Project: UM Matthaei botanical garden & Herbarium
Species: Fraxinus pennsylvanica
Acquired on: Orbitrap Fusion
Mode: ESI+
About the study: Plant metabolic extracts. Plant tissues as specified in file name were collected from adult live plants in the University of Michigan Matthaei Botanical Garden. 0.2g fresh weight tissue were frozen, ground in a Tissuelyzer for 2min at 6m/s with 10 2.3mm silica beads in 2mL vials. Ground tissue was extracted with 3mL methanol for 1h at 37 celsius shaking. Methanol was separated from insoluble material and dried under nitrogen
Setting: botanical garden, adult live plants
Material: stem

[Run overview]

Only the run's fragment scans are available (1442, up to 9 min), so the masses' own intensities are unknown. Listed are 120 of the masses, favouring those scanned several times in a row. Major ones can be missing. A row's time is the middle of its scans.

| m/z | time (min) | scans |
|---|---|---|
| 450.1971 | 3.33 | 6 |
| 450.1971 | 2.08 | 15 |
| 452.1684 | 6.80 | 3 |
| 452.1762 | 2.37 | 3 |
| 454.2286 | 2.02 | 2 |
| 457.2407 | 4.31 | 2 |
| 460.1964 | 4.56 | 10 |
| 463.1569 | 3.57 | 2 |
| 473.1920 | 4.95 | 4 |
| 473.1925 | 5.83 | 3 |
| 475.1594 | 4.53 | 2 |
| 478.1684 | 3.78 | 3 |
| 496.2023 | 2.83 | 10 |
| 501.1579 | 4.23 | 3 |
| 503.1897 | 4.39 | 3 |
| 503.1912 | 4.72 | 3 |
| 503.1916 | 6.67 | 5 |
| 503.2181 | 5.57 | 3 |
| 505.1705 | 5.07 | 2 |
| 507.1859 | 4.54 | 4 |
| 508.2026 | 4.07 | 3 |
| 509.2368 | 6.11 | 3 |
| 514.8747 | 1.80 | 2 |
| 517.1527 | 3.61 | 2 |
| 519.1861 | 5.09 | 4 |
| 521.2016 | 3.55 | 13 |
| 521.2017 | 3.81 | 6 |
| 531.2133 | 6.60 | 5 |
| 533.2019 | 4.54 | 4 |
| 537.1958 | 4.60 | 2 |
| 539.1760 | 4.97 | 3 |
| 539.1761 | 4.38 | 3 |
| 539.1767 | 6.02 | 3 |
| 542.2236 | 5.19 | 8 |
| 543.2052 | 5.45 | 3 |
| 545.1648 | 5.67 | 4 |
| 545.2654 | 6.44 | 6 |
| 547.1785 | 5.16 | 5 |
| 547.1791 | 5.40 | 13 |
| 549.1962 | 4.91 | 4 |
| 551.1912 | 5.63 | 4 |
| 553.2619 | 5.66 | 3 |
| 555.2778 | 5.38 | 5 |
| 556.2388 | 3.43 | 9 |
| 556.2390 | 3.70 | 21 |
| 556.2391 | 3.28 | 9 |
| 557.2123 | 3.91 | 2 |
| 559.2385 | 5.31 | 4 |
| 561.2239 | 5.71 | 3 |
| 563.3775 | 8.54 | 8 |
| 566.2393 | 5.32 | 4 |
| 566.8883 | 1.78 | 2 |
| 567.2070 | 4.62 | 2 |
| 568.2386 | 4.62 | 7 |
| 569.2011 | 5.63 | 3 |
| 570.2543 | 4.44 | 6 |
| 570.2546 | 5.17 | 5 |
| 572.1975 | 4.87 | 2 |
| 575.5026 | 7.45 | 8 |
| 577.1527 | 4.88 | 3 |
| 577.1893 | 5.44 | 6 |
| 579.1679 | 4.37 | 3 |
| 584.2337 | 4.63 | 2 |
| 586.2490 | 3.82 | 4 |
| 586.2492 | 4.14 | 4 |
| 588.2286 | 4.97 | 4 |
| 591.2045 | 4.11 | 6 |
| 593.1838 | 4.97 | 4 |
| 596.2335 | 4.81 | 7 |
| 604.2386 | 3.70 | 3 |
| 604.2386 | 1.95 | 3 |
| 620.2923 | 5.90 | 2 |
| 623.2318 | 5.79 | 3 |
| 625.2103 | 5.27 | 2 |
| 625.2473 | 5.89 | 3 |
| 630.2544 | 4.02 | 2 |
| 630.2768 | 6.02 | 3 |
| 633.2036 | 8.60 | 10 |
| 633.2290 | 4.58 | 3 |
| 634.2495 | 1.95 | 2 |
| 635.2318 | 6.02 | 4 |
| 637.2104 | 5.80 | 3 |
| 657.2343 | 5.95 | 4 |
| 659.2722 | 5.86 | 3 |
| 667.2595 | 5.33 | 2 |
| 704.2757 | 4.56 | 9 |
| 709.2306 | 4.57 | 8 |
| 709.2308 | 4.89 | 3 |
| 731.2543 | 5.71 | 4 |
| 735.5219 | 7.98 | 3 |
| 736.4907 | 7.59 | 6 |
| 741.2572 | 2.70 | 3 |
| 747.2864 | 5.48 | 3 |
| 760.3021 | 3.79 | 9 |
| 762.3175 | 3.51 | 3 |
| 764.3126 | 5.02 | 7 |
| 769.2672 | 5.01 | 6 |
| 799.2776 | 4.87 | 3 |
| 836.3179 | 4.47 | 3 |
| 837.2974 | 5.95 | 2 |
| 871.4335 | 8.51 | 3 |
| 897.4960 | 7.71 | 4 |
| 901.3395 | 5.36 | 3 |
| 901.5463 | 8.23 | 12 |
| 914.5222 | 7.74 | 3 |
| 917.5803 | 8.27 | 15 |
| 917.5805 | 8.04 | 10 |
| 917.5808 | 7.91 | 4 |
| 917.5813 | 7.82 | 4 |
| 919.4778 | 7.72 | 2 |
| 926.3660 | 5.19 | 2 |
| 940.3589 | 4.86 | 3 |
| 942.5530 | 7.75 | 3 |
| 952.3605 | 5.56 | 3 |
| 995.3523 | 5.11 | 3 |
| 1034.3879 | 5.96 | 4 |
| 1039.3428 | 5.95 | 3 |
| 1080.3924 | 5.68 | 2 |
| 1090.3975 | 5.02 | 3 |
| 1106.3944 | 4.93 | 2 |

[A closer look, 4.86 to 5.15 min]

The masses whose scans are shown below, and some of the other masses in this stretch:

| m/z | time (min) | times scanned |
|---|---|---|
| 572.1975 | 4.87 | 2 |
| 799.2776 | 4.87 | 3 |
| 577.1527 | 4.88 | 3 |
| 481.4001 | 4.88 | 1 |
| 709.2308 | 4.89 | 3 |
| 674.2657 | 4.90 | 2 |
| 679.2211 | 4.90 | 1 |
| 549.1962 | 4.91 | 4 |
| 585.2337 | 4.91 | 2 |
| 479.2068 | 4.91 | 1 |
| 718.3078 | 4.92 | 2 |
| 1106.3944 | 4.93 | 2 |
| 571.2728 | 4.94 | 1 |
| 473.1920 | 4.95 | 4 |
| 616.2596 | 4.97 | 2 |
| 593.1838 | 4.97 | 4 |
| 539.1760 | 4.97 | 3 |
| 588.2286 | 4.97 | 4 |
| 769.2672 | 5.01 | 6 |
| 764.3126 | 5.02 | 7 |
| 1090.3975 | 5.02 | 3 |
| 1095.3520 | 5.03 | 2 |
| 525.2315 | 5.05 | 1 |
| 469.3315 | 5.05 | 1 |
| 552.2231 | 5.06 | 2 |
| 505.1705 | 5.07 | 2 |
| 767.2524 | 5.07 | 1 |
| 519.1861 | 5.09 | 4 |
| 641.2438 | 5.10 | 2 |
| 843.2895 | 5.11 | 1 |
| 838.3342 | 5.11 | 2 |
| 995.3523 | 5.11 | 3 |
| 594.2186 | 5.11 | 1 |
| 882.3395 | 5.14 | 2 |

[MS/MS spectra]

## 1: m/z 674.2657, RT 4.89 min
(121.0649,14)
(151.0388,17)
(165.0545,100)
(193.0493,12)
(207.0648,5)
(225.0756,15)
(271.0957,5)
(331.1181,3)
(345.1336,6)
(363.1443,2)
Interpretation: Ion C30H44NO16+, likely [M+NH4]+ of C30H40O16; structure open. Confidence 0.98.
Peak assignments:
- 345.1336 = C19H21O6+
- 271.0957 = C16H15O4+
- 225.0756 = C11H13O5+
- 207.0648 = C11H11O4+
- 193.0493 = C10H9O4+
- 165.0545 = C9H9O3+
- 151.0388 = C8H7O3+
- 121.0649 = C8H9O+

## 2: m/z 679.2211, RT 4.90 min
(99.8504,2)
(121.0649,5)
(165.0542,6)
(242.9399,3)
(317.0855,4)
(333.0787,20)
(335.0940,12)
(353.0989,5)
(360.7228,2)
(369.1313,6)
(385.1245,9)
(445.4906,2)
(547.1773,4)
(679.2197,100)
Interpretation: Appears at about the same time as scan 1, and the two masses fit one molecule, C30H40O16, as [M+NH4]+ there and [M+Na]+ here. So this ion is probably C30H40NaO16+.
Peak assignments:
- 679.2197 = C30H40NaO16+ (precursor)
- 385.1245 = C19H22NaO7+
- 369.1313 = C19H22NaO6+
- 353.0989 = C18H18NaO6+
- 335.0940 = C11H20NaO10+
- 333.0787 = C11H18NaO10+
- 317.0855 = C13H17O9+
- 165.0542 = C9H9O3+
- 121.0649 = C8H9O+

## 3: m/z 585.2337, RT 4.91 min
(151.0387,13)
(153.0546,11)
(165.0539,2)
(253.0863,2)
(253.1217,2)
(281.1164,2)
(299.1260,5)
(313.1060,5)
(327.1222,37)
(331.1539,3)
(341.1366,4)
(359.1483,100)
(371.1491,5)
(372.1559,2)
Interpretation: Ion C31H37O11+, likely [M+H]+ of C31H36O11; structure open. Confidence 0.77.
Peak assignments:
- 371.1491 = C21H23O6+
- 359.1483 = C20H23O6+
- 327.1222 = C19H19O5+
- 313.1060 = C18H17O5+
- 153.0546 = C8H9O3+
- 151.0387 = C8H7O3+

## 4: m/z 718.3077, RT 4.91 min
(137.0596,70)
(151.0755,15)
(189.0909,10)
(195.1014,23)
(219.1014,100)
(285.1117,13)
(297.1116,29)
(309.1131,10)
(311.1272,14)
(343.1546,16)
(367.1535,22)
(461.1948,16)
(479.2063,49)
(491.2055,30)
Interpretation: Ion C36H48NO14+, likely [M+NH4]+ of C36H44O14; structure open. Confidence 0.97. Likely class: 2-arylbenzofuran flavonoids.
Peak assignments:
- 491.2055 = C29H31O7+
- 479.2063 = C28H31O7+
- 461.1948 = C28H29O6+
- 367.1535 = C22H23O5+
- 343.1546 = C20H23O5+
- 311.1272 = C19H19O4+
- 297.1116 = C18H17O4+
- 285.1117 = C17H17O4+
- 219.1014 = C13H15O3+
- 195.1014 = C11H15O3+
- 189.0909 = C12H13O2+
- 151.0755 = C9H11O2+
- 137.0596 = C8H9O2+

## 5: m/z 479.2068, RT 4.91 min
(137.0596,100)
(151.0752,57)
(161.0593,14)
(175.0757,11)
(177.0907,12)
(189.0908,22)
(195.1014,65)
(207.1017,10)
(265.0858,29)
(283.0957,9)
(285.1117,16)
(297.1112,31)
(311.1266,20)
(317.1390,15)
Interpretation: Ion formula probably C28H31O7+. Confidence 0.81.
Peak assignments:
- 317.1390 = C18H21O5+
- 311.1266 = C19H19O4+
- 297.1112 = C18H17O4+
- 285.1117 = C17H17O4+
- 283.0957 = C17H15O4+
- 265.0858 = C17H13O3+
- 207.1017 = C12H15O3+
- 195.1014 = C11H15O3+
- 189.0908 = C12H13O2+
- 177.0907 = C11H13O2+
- 175.0757 = C11H11O2+
- 161.0593 = C10H9O2+
- 151.0752 = C9H11O2+
- 137.0596 = C8H9O2+

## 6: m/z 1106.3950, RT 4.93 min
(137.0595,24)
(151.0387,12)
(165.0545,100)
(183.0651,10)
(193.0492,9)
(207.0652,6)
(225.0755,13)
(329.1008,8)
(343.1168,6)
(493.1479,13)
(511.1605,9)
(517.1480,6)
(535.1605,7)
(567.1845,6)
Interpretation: [M+NH4]+ of C48H64O28; a weak lead is CC=C1C(OC2OC(CO)C(O)C(O)C2O)OC=C(C(=O)OC)C1CC(=O)OCCc1ccc(OOC2OC(COC(=O)CC3C(C(=O)OC)=COC(OC4OC(CO)C(O)C(O)C4O)C3=CC)C(O)C(O)C2O)cc1 or something close to it. Confidence 0.51. Likely class: Saccharolipids.
Possible structures for C48H64O28 [M+NH4]+ (probability):
- CC=C1C(OC2OC(CO)C(O)C(O)C2O)OC=C(C(=O)OC)C1CC(=O)OCCc1ccc(OOC2OC(COC(=O)CC3C(C(=O)OC)=COC(OC4OC(CO)C(O)C(O)C4O)C3=CC)C(O)C(O)C2O)cc1: 30%
- not listed: 70%
Peak assignments:
- 517.1480 = C29H25O9+
- 511.1605 = C27H27O10+
- 493.1479 = C27H25O9+
- 343.1168 = C19H19O6+
- 329.1008 = C18H17O6+
- 225.0755 = C11H13O5+
- 207.0652 = C11H11O4+
- 193.0492 = C10H9O4+
- 183.0651 = C9H11O4+
- 165.0545 = C9H9O3+
- 151.0387 = C8H7O3+
- 137.0595 = C8H9O2+

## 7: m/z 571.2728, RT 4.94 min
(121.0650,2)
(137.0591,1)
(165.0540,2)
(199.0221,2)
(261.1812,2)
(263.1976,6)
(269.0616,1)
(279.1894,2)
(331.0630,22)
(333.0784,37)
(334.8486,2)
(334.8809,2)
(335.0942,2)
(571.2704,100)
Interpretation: Ion C26H44NaO12+, likely [M+Na]+ of C26H44O12; structure open. Confidence 0.95.
Peak assignments:
- 571.2704 = C26H44NaO12+ (precursor)
- 335.0942 = C11H20NaO10+
- 333.0784 = C11H18NaO10+
- 331.0630 = C11H16NaO10+
- 263.1976 = C15H28NaO2+
- 199.0221 = C6H8NaO6+
- 165.0540 = C9H9O3+
- 121.0650 = C8H9O+

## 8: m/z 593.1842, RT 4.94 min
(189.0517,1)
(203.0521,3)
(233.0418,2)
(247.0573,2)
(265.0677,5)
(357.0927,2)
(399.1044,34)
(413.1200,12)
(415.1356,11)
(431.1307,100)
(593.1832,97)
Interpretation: Ion C26H34NaO14+, likely [M+Na]+ of C26H34O14; structure open. Confidence 0.98. Likely class: Prenol lipids.
Possible structures for C26H34O14 [M+Na]+ (probability):
- 2''-Methoxy-(S)-oleuropein, CC=C1C(OC2OC(CO)C(O)C(O)C2O)OC=C(C(=O)OC)C1CC(=O)OCC(OC)c1ccc(O)c(O)c1: 24%
- not listed: 76%
Peak assignments:
- 593.1832 = C26H34NaO14+ (precursor)
- 431.1307 = C20H24NaO9+
- 415.1356 = C20H24NaO8+
- 413.1200 = C20H22NaO8+
- 399.1044 = C19H20NaO8+
- 265.0677 = C11H14NaO6+

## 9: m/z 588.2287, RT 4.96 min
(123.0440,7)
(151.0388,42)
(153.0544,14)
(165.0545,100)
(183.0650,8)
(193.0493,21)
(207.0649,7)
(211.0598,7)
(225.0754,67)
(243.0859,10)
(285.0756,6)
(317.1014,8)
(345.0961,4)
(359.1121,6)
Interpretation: Elutes with scan 8, and the two masses fit one molecule, C26H34O14, as [M+Na]+ there and [M+NH4]+ here. [M+NH4]+ of C26H34O14; a weak lead is 2''-Methoxy-(S)-oleuropein, CC=C1C(OC2OC(CO)C(O)C(O)C2O)OC=C(C(=O)OC)C1CC(=O)OCC(OC)c1ccc(O)c(O)c1 or something close to it. Confidence 0.52.
Possible structures for C26H34O14 [M+NH4]+ (probability):
- 2''-Methoxy-(S)-oleuropein, CC=C1C(OC2OC(CO)C(O)C(O)C2O)OC=C(C(=O)OC)C1CC(=O)OCC(OC)c1ccc(O)c(O)c1: 41%
- not listed: 59%
Peak assignments:
- 317.1014 = C17H17O6+
- 285.0756 = C16H13O5+
- 243.0859 = C11H15O6+
- 225.0754 = C11H13O5+
- 211.0598 = C10H11O5+
- 207.0649 = C11H11O4+
- 193.0493 = C10H9O4+
- 183.0650 = C9H11O4+
- 165.0545 = C9H9O3+
- 153.0544 = C8H9O3+
- 151.0388 = C8H7O3+
- 123.0440 = C7H7O2+

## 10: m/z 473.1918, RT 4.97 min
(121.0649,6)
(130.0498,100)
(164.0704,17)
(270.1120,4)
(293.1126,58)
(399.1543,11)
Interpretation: Ion C24H29N2O8+, likely [M+H]+ of C24H28N2O8; structure open. This scan alone may not settle the call. Confidence 0.86.
Possible structures for C24H28N2O8 [M+H]+ (probability):
- COc1cc(C=CC(=O)NC(CCC(=O)NCCc2ccc(O)c(OC)c2)C(=O)O)ccc1O (in silico): 12%
- not listed: 88%
Peak assignments:
- 399.1543 = C21H23N2O6+
- 293.1126 = C14H17N2O5+
- 164.0704 = C9H10NO2+
- 130.0498 = C5H8NO3+
- 121.0649 = C8H9O+

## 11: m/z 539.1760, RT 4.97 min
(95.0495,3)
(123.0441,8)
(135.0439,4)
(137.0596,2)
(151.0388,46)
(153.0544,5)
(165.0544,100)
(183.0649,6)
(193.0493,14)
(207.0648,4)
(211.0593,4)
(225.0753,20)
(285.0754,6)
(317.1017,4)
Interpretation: Ion formula C25H31O13+; adduct and structure open. Confidence 0.98. Likely class: Prenol lipids.
Peak assignments:
- 317.1017 = C17H17O6+
- 285.0754 = C16H13O5+
- 225.0753 = C11H13O5+
- 193.0493 = C10H9O4+
- 183.0649 = C9H11O4+
- 165.0544 = C9H9O3+
- 153.0544 = C8H9O3+
- 151.0388 = C8H7O3+
- 123.0441 = C7H7O2+

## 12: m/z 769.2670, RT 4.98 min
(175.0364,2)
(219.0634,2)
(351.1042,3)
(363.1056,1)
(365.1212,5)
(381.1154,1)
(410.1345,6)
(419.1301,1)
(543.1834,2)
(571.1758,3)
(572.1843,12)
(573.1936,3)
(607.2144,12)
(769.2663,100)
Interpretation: Ion C37H46NaO16+, likely [M+Na]+ of C37H46O16; structure open. Confidence 0.96.
Peak assignments:
- 769.2663 = C37H46NaO16+ (precursor)
- 607.2144 = C31H36NaO11+
- 573.1936 = C27H34NaO12+
- 572.1843 = C27H33NaO12+•
- 543.1834 = C26H32NaO11+
- 419.1301 = C19H24NaO9+
- 381.1154 = C16H22NaO9+
- 365.1212 = C16H22NaO8+
- 363.1056 = C16H20NaO8+
- 351.1042 = C15H20NaO8+
- 219.0634 = C10H12NaO4+
- 175.0364 = C8H8NaO3+

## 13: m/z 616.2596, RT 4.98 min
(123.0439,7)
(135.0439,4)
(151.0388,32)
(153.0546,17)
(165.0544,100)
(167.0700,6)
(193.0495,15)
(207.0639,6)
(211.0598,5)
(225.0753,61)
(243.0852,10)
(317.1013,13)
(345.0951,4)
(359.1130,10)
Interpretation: Ion C28H42NO14+, likely [M+NH4]+ of C28H38O14; structure open. Confidence 0.98.
Peak assignments:
- 317.1013 = C17H17O6+
- 243.0852 = C11H15O6+
- 225.0753 = C11H13O5+
- 211.0598 = C10H11O5+
- 193.0495 = C10H9O4+
- 167.0700 = C9H11O3+
- 165.0544 = C9H9O3+
- 153.0546 = C8H9O3+
- 151.0388 = C8H7O3+
- 123.0439 = C7H7O2+

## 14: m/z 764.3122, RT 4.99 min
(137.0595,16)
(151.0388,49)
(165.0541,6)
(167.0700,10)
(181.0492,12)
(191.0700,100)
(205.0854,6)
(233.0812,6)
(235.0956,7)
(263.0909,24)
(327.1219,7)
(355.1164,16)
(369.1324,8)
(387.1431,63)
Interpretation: Appears at about the same time as scan 12, and the two masses fit one molecule, C37H46O16, as [M+Na]+ there and [M+NH4]+ here. [M+NH4]+ of C37H46O16; a weak lead is COc1cc(C2OC(c3cc(OC)c(OC(CO)C(O)c4ccc(OC5OC(CO)C(O)C(O)C5O)c(OC)c4)c(OC)c3)C3COCC23)ccc1O or something close to it. Confidence 0.52. Likely class: Lignan glycosides.
Peak assignments:
- 387.1431 = C21H23O7+
- 369.1324 = C21H21O6+
- 355.1164 = C20H19O6+
- 327.1219 = C19H19O5+
- 263.0909 = C14H15O5+
- 235.0956 = C13H15O4+
- 233.0812 = C13H13O4+
- 205.0854 = C12H13O3+
- 191.0700 = C11H11O3+
- 181.0492 = C9H9O4+
- 167.0700 = C9H11O3+
- 165.0541 = C9H9O3+
- 151.0388 = C8H7O3+
- 137.0595 = C8H9O2+

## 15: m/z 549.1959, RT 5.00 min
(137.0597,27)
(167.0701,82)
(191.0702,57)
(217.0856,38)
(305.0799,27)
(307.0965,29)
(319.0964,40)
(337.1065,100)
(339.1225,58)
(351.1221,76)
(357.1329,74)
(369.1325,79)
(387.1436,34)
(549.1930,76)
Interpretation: [M+H]+ of C27H32O12; a weak lead is COc1cc(C2Oc3c(OC)cc(C=CC=O)cc3C2COC2OC(CO)C(O)C(O)C2O)cc(OC)c1O or something close to it. Confidence 0.51. Likely class: 2-arylbenzofuran flavonoids.
Possible structures for C27H32O12 [M+H]+ (probability):
- COc1cc(C2Oc3c(OC)cc(C=CC=O)cc3C2COC2OC(CO)C(O)C(O)C2O)cc(OC)c1O: 27%
- not listed: 73%
Peak assignments:
- 549.1930 = C27H33O12+ (precursor)
- 387.1436 = C21H23O7+
- 369.1325 = C21H21O6+
- 357.1329 = C20H21O6+
- 351.1221 = C21H19O5+
- 339.1225 = C20H19O5+
- 337.1065 = C20H17O5+
- 307.0965 = C19H15O4+
- 217.0856 = C13H13O3+
- 191.0702 = C11H11O3+
- 167.0701 = C9H11O3+
- 137.0597 = C8H9O2+

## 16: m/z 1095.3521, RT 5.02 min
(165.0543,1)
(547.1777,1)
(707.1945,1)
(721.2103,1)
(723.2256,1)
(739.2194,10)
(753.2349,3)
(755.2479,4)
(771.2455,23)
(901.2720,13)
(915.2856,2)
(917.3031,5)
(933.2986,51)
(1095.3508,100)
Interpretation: Level 3: C48H64O27 | [M+Na]+ | CC=C1C(OC2OC(CO)C(O)C(O)C2O)OC=C(C(=O)OC)C1CC(=O)OCC1OC(OCCc2ccc(O)cc2)C(O)C(O)C1OC(=O)CC1C(C(=O)OC)=COC(OC2OC(CO)C(O)C(O)C2O)C1=CC or isomer. Compound class: Lipids and lipid-like molecules > Saccharolipids.
Peak assignments:
- 1095.3508 = C48H64NaO27+ (precursor)
- 933.2986 = C42H54NaO22+
- 917.3031 = C42H54NaO21+
- 753.2349 = C36H42NaO16+

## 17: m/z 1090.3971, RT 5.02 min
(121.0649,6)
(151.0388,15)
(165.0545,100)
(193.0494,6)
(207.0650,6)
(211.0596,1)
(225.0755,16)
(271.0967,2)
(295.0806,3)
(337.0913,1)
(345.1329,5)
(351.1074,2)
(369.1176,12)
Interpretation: Appears at about the same time as scan 16, and together they fit one molecule, C48H64O27, as [M+Na]+ there and [M+NH4]+ here. So this ion is probably C48H68NO27+.
Possible structures for C48H64O27 [M+NH4]+ (probability):
- Oleonuezhenide, CC=C1C(OC2OC(CO)C(O)C(O)C2O)OC=C(C(=O)OC)C1CC(=O)OCC1OC(OCCc2ccc(O)cc2)C(OC(=O)CC2C(C(=O)OC)=COC(OC3OC(CO)C(O)C(O)C3O)C2=CC)C(O)C1O: 14%
- CC=C1C(OC2OC(CO)C(O)C(O)C2O)OC=C(C(=O)OC)C1CC(=O)OCC1OC(OCCc2ccc(O)cc2)C(O)C(O)C1OC(=O)CC1C(C(=O)OC)=COC(OC2OC(CO)C(O)C(O)C2O)C1=CC: 10%
- CC=C1C(OC2OC(CO)C(O)C(O)C2O)OC=C(C(=O)OC)C1CC(=O)Oc1ccc(CCOC2OC(CCC(=O)OC3C(C(=O)OC)=COC(OC4OC(CO)C(O)C(O)C4O)C3=CC)C(O)C(O)C2O)cc1: 6%
- CC=C1C(OC2OC(CO)C(O)C(O)C2O)OC=C(C(=O)OC)C1CC(=O)OCCc1ccc(OC2OC(COC(=O)CC3C(C(=O)OC)=COC(OC4OC(CO)C(O)C(O)C4O)C3=CC)C(O)C(O)C2O)cc1: 4%
- CC=C1C(OC2OC(CO)C(O)C(O)C2O)OC=C(C(=O)OC)C1CC(=O)OC1C(O)C(CO)OC(OC2OC=C(C(=O)OC)C(CC(=O)OCC3OC(OCCc4ccc(O)cc4)C(O)C(O)C3O)C2=CC)C1O: 3%
- not listed: 63%
Peak assignments:
- 369.1176 = C17H21O9+
- 345.1329 = C19H21O6+
- 225.0755 = C11H13O5+
- 207.0650 = C11H11O4+
- 193.0494 = C10H9O4+
- 165.0545 = C9H9O3+
- 151.0388 = C8H7O3+
- 121.0649 = C8H9O+

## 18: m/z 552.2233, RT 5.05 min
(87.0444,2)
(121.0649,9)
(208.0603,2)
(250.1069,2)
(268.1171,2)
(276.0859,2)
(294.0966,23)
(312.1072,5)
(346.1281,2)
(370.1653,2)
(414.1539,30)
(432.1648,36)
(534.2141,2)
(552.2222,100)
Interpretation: Formula candidates: C30H34NO9+ 0.85. Assuming C30H34NO9+: assigned product ions: 432.1648 C22H26NO8+, 414.1539 C22H24NO7+, 370.1653 C21H24NO5+, 346.1281 C18H20NO6+, 312.1072 C14H18NO7+, 294.0966 C14H16NO6+, 276.0859 C14H14NO5+, 268.1171 C13H18NO5+, 250.1069 C13H16NO4+, 208.0603 C10H10NO4+, 121.0649 C8H9O+, 87.0444 C4H7O2+.

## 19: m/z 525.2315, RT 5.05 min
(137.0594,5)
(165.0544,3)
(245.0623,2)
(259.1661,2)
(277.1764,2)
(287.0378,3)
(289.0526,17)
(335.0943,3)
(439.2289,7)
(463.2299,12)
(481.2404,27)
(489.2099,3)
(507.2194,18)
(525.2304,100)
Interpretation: Ion C24H38NaO11+, likely [M+Na]+ of C24H38O11; structure open. Confidence 0.90.
Peak assignments:
- 525.2304 = C24H38NaO11+ (precursor)
- 507.2194 = C24H36NaO10+
- 481.2404 = C23H38NaO9+
- 463.2299 = C23H36NaO8+
- 439.2289 = C21H36NaO8+
- 335.0943 = C11H20NaO10+
- 289.0526 = C9H14NaO9+
- 287.0378 = C9H12NaO9+
- 277.1764 = C15H26NaO3+
- 259.1661 = C15H24NaO2+
- 245.0623 = C8H14NaO7+
- 165.0544 = C9H9O3+
- 137.0594 = C8H9O2+

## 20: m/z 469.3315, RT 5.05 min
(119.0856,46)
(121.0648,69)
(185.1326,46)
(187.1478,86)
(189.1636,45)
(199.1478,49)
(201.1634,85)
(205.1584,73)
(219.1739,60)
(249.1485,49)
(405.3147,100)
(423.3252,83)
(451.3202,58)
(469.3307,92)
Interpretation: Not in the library, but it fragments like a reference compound (C=C(C)C1CCC2(C(=O)O)CCC3(C)C(CCC4C5(C)CCC(=O)C(C)(C)C5C(O)CC43C)C12) offset by -2.0157 = -H2. (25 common, 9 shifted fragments) Ion C30H45O4+, neutral C30H44O4. The scaffold is a hypothesis.
Peak assignments:
- 469.3307 = C30H45O4+ (precursor)
- 451.3202 = C30H43O3+
- 405.3147 = C29H41O+
- 219.1739 = C15H23O+
- 205.1584 = C14H21O+
- 201.1634 = C15H21+
- 199.1478 = C15H19+
- 189.1636 = C14H21+
- 187.1478 = C14H19+
- 185.1326 = C14H17+
- 119.0856 = C9H11+

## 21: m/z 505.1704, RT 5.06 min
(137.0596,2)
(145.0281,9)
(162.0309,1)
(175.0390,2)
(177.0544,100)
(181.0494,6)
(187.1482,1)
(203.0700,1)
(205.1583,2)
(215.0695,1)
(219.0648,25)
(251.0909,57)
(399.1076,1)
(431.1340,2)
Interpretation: Ion formula C25H29O11+; adduct and structure open. Confidence 0.98.
Peak assignments:
- 251.0909 = C13H15O5+
- 219.0648 = C12H11O4+
- 181.0494 = C9H9O4+
- 177.0544 = C10H9O3+
- 145.0281 = C9H5O2+

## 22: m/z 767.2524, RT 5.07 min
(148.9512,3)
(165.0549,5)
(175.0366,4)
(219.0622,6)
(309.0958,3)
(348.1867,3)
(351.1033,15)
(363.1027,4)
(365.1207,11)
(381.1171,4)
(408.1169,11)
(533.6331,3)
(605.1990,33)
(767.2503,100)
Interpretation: Ion C37H44NaO16+, likely [M+Na]+ of C37H44O16; structure open. Confidence 0.85. Likely class: 2-arylbenzofuran flavonoids. This scan alone may not settle the call.
Peak assignments:
- 767.2503 = C37H44NaO16+ (precursor)
- 605.1990 = C31H34NaO11+
- 408.1169 = C21H21NaO7+•
- 381.1171 = C18H21O9+
- 365.1207 = C16H22NaO8+
- 309.0958 = C15H17O7+
- 219.0622 = C10H12NaO4+
- 175.0366 = C8H8NaO3+
- 165.0549 = C9H9O3+

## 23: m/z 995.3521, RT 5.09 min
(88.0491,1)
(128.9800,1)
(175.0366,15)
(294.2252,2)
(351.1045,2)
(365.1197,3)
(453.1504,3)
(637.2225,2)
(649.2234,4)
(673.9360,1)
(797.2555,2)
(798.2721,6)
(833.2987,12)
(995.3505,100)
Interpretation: Ion C48H60NaO21+, likely [M+Na]+ of C48H60O21; structure open. Confidence 0.94. Likely class: Lignan glycosides.
Possible structures for C48H60O21 [M+Na]+ (probability):
- COc1cc(C(O)C(CO)Oc2c(OC)cc(C3OCC4C(c5cc(OC)c(OC(CO)C(O)c6ccc(OC7OC(CO)C(O)C(O)C7O)c(OC)c6)c(OC)c5)OCC34)cc2OC)ccc1O (in silico): 8%
- COc1cc(C(O)C(CO)Oc2c(OC)cc(C3CC4OC(c5cc(OC)c(OC(CO)C(O)c6ccc(OC7OC(CO)C(O)C(O)C7O)c(OC)c6)c(OC)c5)CC4O3)cc2OC)ccc1O (in silico): 6%
- not listed: 86%
Peak assignments:
- 995.3505 = C48H60NaO21+ (precursor)
- 833.2987 = C42H50NaO16+
- 649.2234 = C33H38NaO12+
- 453.1504 = C23H26NaO8+
- 365.1197 = C16H22NaO8+
- 351.1045 = C15H20NaO8+
- 175.0366 = C8H8NaO3+
- 128.9800 = C2H2NaO5+

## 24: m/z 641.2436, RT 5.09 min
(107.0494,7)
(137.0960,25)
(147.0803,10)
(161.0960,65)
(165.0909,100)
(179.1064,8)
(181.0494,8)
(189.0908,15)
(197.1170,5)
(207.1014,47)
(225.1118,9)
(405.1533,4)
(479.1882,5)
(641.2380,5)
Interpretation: Ion formula C30H41O15+; adduct and structure open. Confidence 0.96.
Peak assignments:
- 641.2380 = C30H41O15+ (precursor)
- 405.1533 = C21H25O8+
- 225.1118 = C12H17O4+
- 207.1014 = C12H15O3+
- 197.1170 = C11H17O3+
- 189.0908 = C12H13O2+
- 181.0494 = C9H9O4+
- 179.1064 = C11H15O2+
- 165.0909 = C10H13O2+
- 161.0960 = C11H13O+
- 147.0803 = C10H11O+
- 137.0960 = C9H13O+
- 107.0494 = C7H7O+

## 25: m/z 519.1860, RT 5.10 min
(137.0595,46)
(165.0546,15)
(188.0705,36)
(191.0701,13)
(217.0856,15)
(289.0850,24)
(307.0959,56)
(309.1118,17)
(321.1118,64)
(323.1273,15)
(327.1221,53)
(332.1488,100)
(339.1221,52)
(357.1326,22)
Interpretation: Ion formula C26H31O11+; adduct and structure open. Confidence 0.98.
Peak assignments:
- 357.1326 = C20H21O6+
- 339.1221 = C20H19O5+
- 327.1221 = C19H19O5+
- 323.1273 = C20H19O4+
- 321.1118 = C20H17O4+
- 309.1118 = C19H17O4+
- 307.0959 = C19H15O4+
- 217.0856 = C13H13O3+
- 191.0701 = C11H11O3+
- 165.0546 = C9H9O3+
- 137.0595 = C8H9O2+

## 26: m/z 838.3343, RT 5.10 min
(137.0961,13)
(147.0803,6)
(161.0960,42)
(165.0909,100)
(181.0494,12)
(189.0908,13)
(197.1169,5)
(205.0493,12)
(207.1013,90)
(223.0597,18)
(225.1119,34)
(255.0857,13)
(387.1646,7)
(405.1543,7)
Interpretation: Ion formula probably C36H56NO21+. Another ion of the same compound would help confirm this. Confidence 0.83.
Peak assignments:
- 405.1543 = C21H25O8+
- 387.1646 = C18H27O9+
- 255.0857 = C12H15O6+
- 225.1119 = C12H17O4+
- 223.0597 = C11H11O5+
- 207.1013 = C12H15O3+
- 205.0493 = C11H9O4+
- 197.1169 = C11H17O3+
- 189.0908 = C12H13O2+
- 181.0494 = C9H9O4+
- 165.0909 = C10H13O2+
- 161.0960 = C11H13O+
- 147.0803 = C10H11O+
- 137.0961 = C9H13O+

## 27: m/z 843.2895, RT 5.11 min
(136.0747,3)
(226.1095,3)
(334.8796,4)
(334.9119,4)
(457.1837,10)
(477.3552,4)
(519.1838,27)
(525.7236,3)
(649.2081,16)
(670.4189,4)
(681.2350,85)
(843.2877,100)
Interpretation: Ion formula probably C36H52NaO21+. Confidence 0.84. Likely class: Lignan glycosides.
Peak assignments:
- 843.2877 = C36H52NaO21+ (precursor)
- 681.2350 = C30H42NaO16+
- 649.2081 = C29H38NaO15+
- 519.1838 = C24H32NaO11+

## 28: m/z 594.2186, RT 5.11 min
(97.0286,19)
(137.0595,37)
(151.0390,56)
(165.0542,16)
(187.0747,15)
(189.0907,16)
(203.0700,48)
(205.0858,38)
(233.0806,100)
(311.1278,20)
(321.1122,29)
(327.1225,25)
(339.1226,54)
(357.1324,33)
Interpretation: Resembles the [M+NH4]+ spectrum of 8-Hydroxypinoresinol-acetat (COc1cc(C2OCC3(OC(C)=O)C(c4ccc(OC5OC(CO)C(O)C(O)C5O)c(OC)c4)OCC23)ccc1O, m/z 596.2338); the precursor differs by -H2. (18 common, 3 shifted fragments) So [M+NH4]+ of C28H32O13. The formula is firmer than the structure.
Peak assignments:
- 357.1324 = C20H21O6+
- 339.1226 = C20H19O5+
- 327.1225 = C19H19O5+
- 321.1122 = C20H17O4+
- 311.1278 = C19H19O4+
- 233.0806 = C13H13O4+
- 205.0858 = C12H13O3+
- 203.0700 = C12H11O3+
- 189.0907 = C12H13O2+
- 187.0747 = C12H11O2+
- 151.0390 = C8H7O3+
- 137.0595 = C8H9O2+
- 97.0286 = C5H5O2+

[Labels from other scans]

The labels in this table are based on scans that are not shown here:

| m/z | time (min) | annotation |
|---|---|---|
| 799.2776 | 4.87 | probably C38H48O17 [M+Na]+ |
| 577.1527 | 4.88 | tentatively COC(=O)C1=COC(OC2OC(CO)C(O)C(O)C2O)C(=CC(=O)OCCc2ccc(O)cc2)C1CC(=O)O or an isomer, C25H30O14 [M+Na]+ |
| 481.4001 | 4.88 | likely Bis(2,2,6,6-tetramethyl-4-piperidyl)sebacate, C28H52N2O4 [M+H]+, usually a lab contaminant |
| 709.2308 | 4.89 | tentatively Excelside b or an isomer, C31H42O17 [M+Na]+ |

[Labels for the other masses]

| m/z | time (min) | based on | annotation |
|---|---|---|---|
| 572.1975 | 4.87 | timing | probably [M+NH4]+ of the molecule that gives 577.1527 (C25H30O14) |
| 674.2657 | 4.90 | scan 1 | probably C30H40O16 [M+NH4]+ |
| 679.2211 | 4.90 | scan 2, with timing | probably [M+Na]+ of the molecule that gives 674.2657 (C30H40O16) |
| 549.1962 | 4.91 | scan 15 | tentatively COc1cc(C2Oc3c(OC)cc(C=CC=O)cc3C2COC2OC(CO)C(O)C(O)C2O)cc(OC)c1O or an isomer, C27H32O12 [M+H]+ |
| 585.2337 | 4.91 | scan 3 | probably C31H36O11 [M+H]+ |
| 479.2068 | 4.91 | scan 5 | tentatively C28H31O7+ |
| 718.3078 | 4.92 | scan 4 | probably C36H44O14 [M+NH4]+ |
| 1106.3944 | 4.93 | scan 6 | tentatively CC=C1C(OC2OC(CO)C(O)C(O)C2O)OC=C(C(=O)OC)C1CC(=O)OCCc1ccc(OOC2OC(COC(=O)CC3C(C(=O)OC)=COC(OC4OC(CO)C(O)C(O)C4O)C3=CC)C(O)C(O)C2O)cc1 or an isomer, C48H64O28 [M+NH4]+ |
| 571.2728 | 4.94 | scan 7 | probably C26H44O12 [M+Na]+ |
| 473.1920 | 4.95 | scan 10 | probably C24H28N2O8 [M+H]+ |
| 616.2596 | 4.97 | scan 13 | probably C28H38O14 [M+NH4]+ |
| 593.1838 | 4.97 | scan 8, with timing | probably [M+Na]+ of the molecule that gives 588.2286 (tentatively 2''-Methoxy-(S)-oleuropein or an isomer) |
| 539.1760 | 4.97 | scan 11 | C25H31O13+ |
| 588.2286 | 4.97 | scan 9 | tentatively 2''-Methoxy-(S)-oleuropein or an isomer, C26H34O14 [M+NH4]+ |
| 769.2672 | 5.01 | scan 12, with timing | probably [M+Na]+ of the molecule that gives 764.3126 (C37H46O16) |
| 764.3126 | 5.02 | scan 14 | tentatively COc1cc(C2OC(c3cc(OC)c(OC(CO)C(O)c4ccc(OC5OC(CO)C(O)C(O)C5O)c(OC)c4)c(OC)c3)C3COCC23)ccc1O or an isomer, C37H46O16 [M+NH4]+ |
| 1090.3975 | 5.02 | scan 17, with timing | probably [M+NH4]+ of the molecule that gives 1095.3520 (C48H64O27) |
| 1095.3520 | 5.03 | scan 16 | tentatively CC=C1C(OC2OC(CO)C(O)C(O)C2O)OC=C(C(=O)OC)C1CC(=O)OCC1OC(OCCc2ccc(O)cc2)C(O)C(O)C1OC(=O)CC1C(C(=O)OC)=COC(OC2OC(CO)C(O)C(O)C2O)C1=CC or an isomer, C48H64O27 [M+Na]+ |
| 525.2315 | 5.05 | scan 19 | probably C24H38O11 [M+Na]+ |
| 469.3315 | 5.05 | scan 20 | C30H45O4+ |
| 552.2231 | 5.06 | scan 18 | unlabelled |
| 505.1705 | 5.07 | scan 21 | C25H29O11+ |
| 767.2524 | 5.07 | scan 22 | probably C37H44O16 [M+Na]+ |
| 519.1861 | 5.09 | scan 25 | C26H31O11+ |
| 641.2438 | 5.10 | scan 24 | C30H41O15+ |
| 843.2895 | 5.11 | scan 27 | tentatively C36H52NaO21+ |
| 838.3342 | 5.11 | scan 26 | tentatively C36H56NO21+ |
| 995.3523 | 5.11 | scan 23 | probably C48H60O21 [M+Na]+ |
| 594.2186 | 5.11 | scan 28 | probably C28H32O13 [M+NH4]+ |
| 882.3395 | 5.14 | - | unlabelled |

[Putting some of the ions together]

- At 4.88 min, 2 masses probably come from one molecule, tentatively COC(=O)C1=COC(OC2OC(CO)C(O)C(O)C2O)C(=CC(=O)OCCc2ccc(O)cc2)C1CC(=O)O or an isomer (C25H30O14): 577.1527 [M+Na]+ and 572.1975 [M+NH4]+.
- At 4.90 min, 2 masses probably come from one molecule, C30H40O16: 674.2657 [M+NH4]+ and 679.2211 [M+Na]+.
- At 4.97 min, 2 masses probably come from one molecule, tentatively 2''-Methoxy-(S)-oleuropein or an isomer (C26H34O14): 588.2286 [M+NH4]+ and 593.1838 [M+Na]+.
- At 5.02 min, 2 masses probably come from one molecule, tentatively COc1cc(C2OC(c3cc(OC)c(OC(CO)C(O)c4ccc(OC5OC(CO)C(O)C(O)C5O)c(OC)c4)c(OC)c3)C3COCC23)ccc1O or an isomer (C37H46O16): 764.3126 [M+NH4]+ and 769.2672 [M+Na]+.
- At 5.03 min, 2 masses probably come from one molecule, tentatively CC=C1C(OC2OC(CO)C(O)C(O)C2O)OC=C(C(=O)OC)C1CC(=O)OCC1OC(OCCc2ccc(O)cc2)C(O)C(O)C1OC(=O)CC1C(C(=O)OC)=COC(OC2OC(CO)C(O)C(O)C2O)C1=CC or an isomer (C48H64O27): 1095.3520 [M+Na]+ and 1090.3975 [M+NH4]+.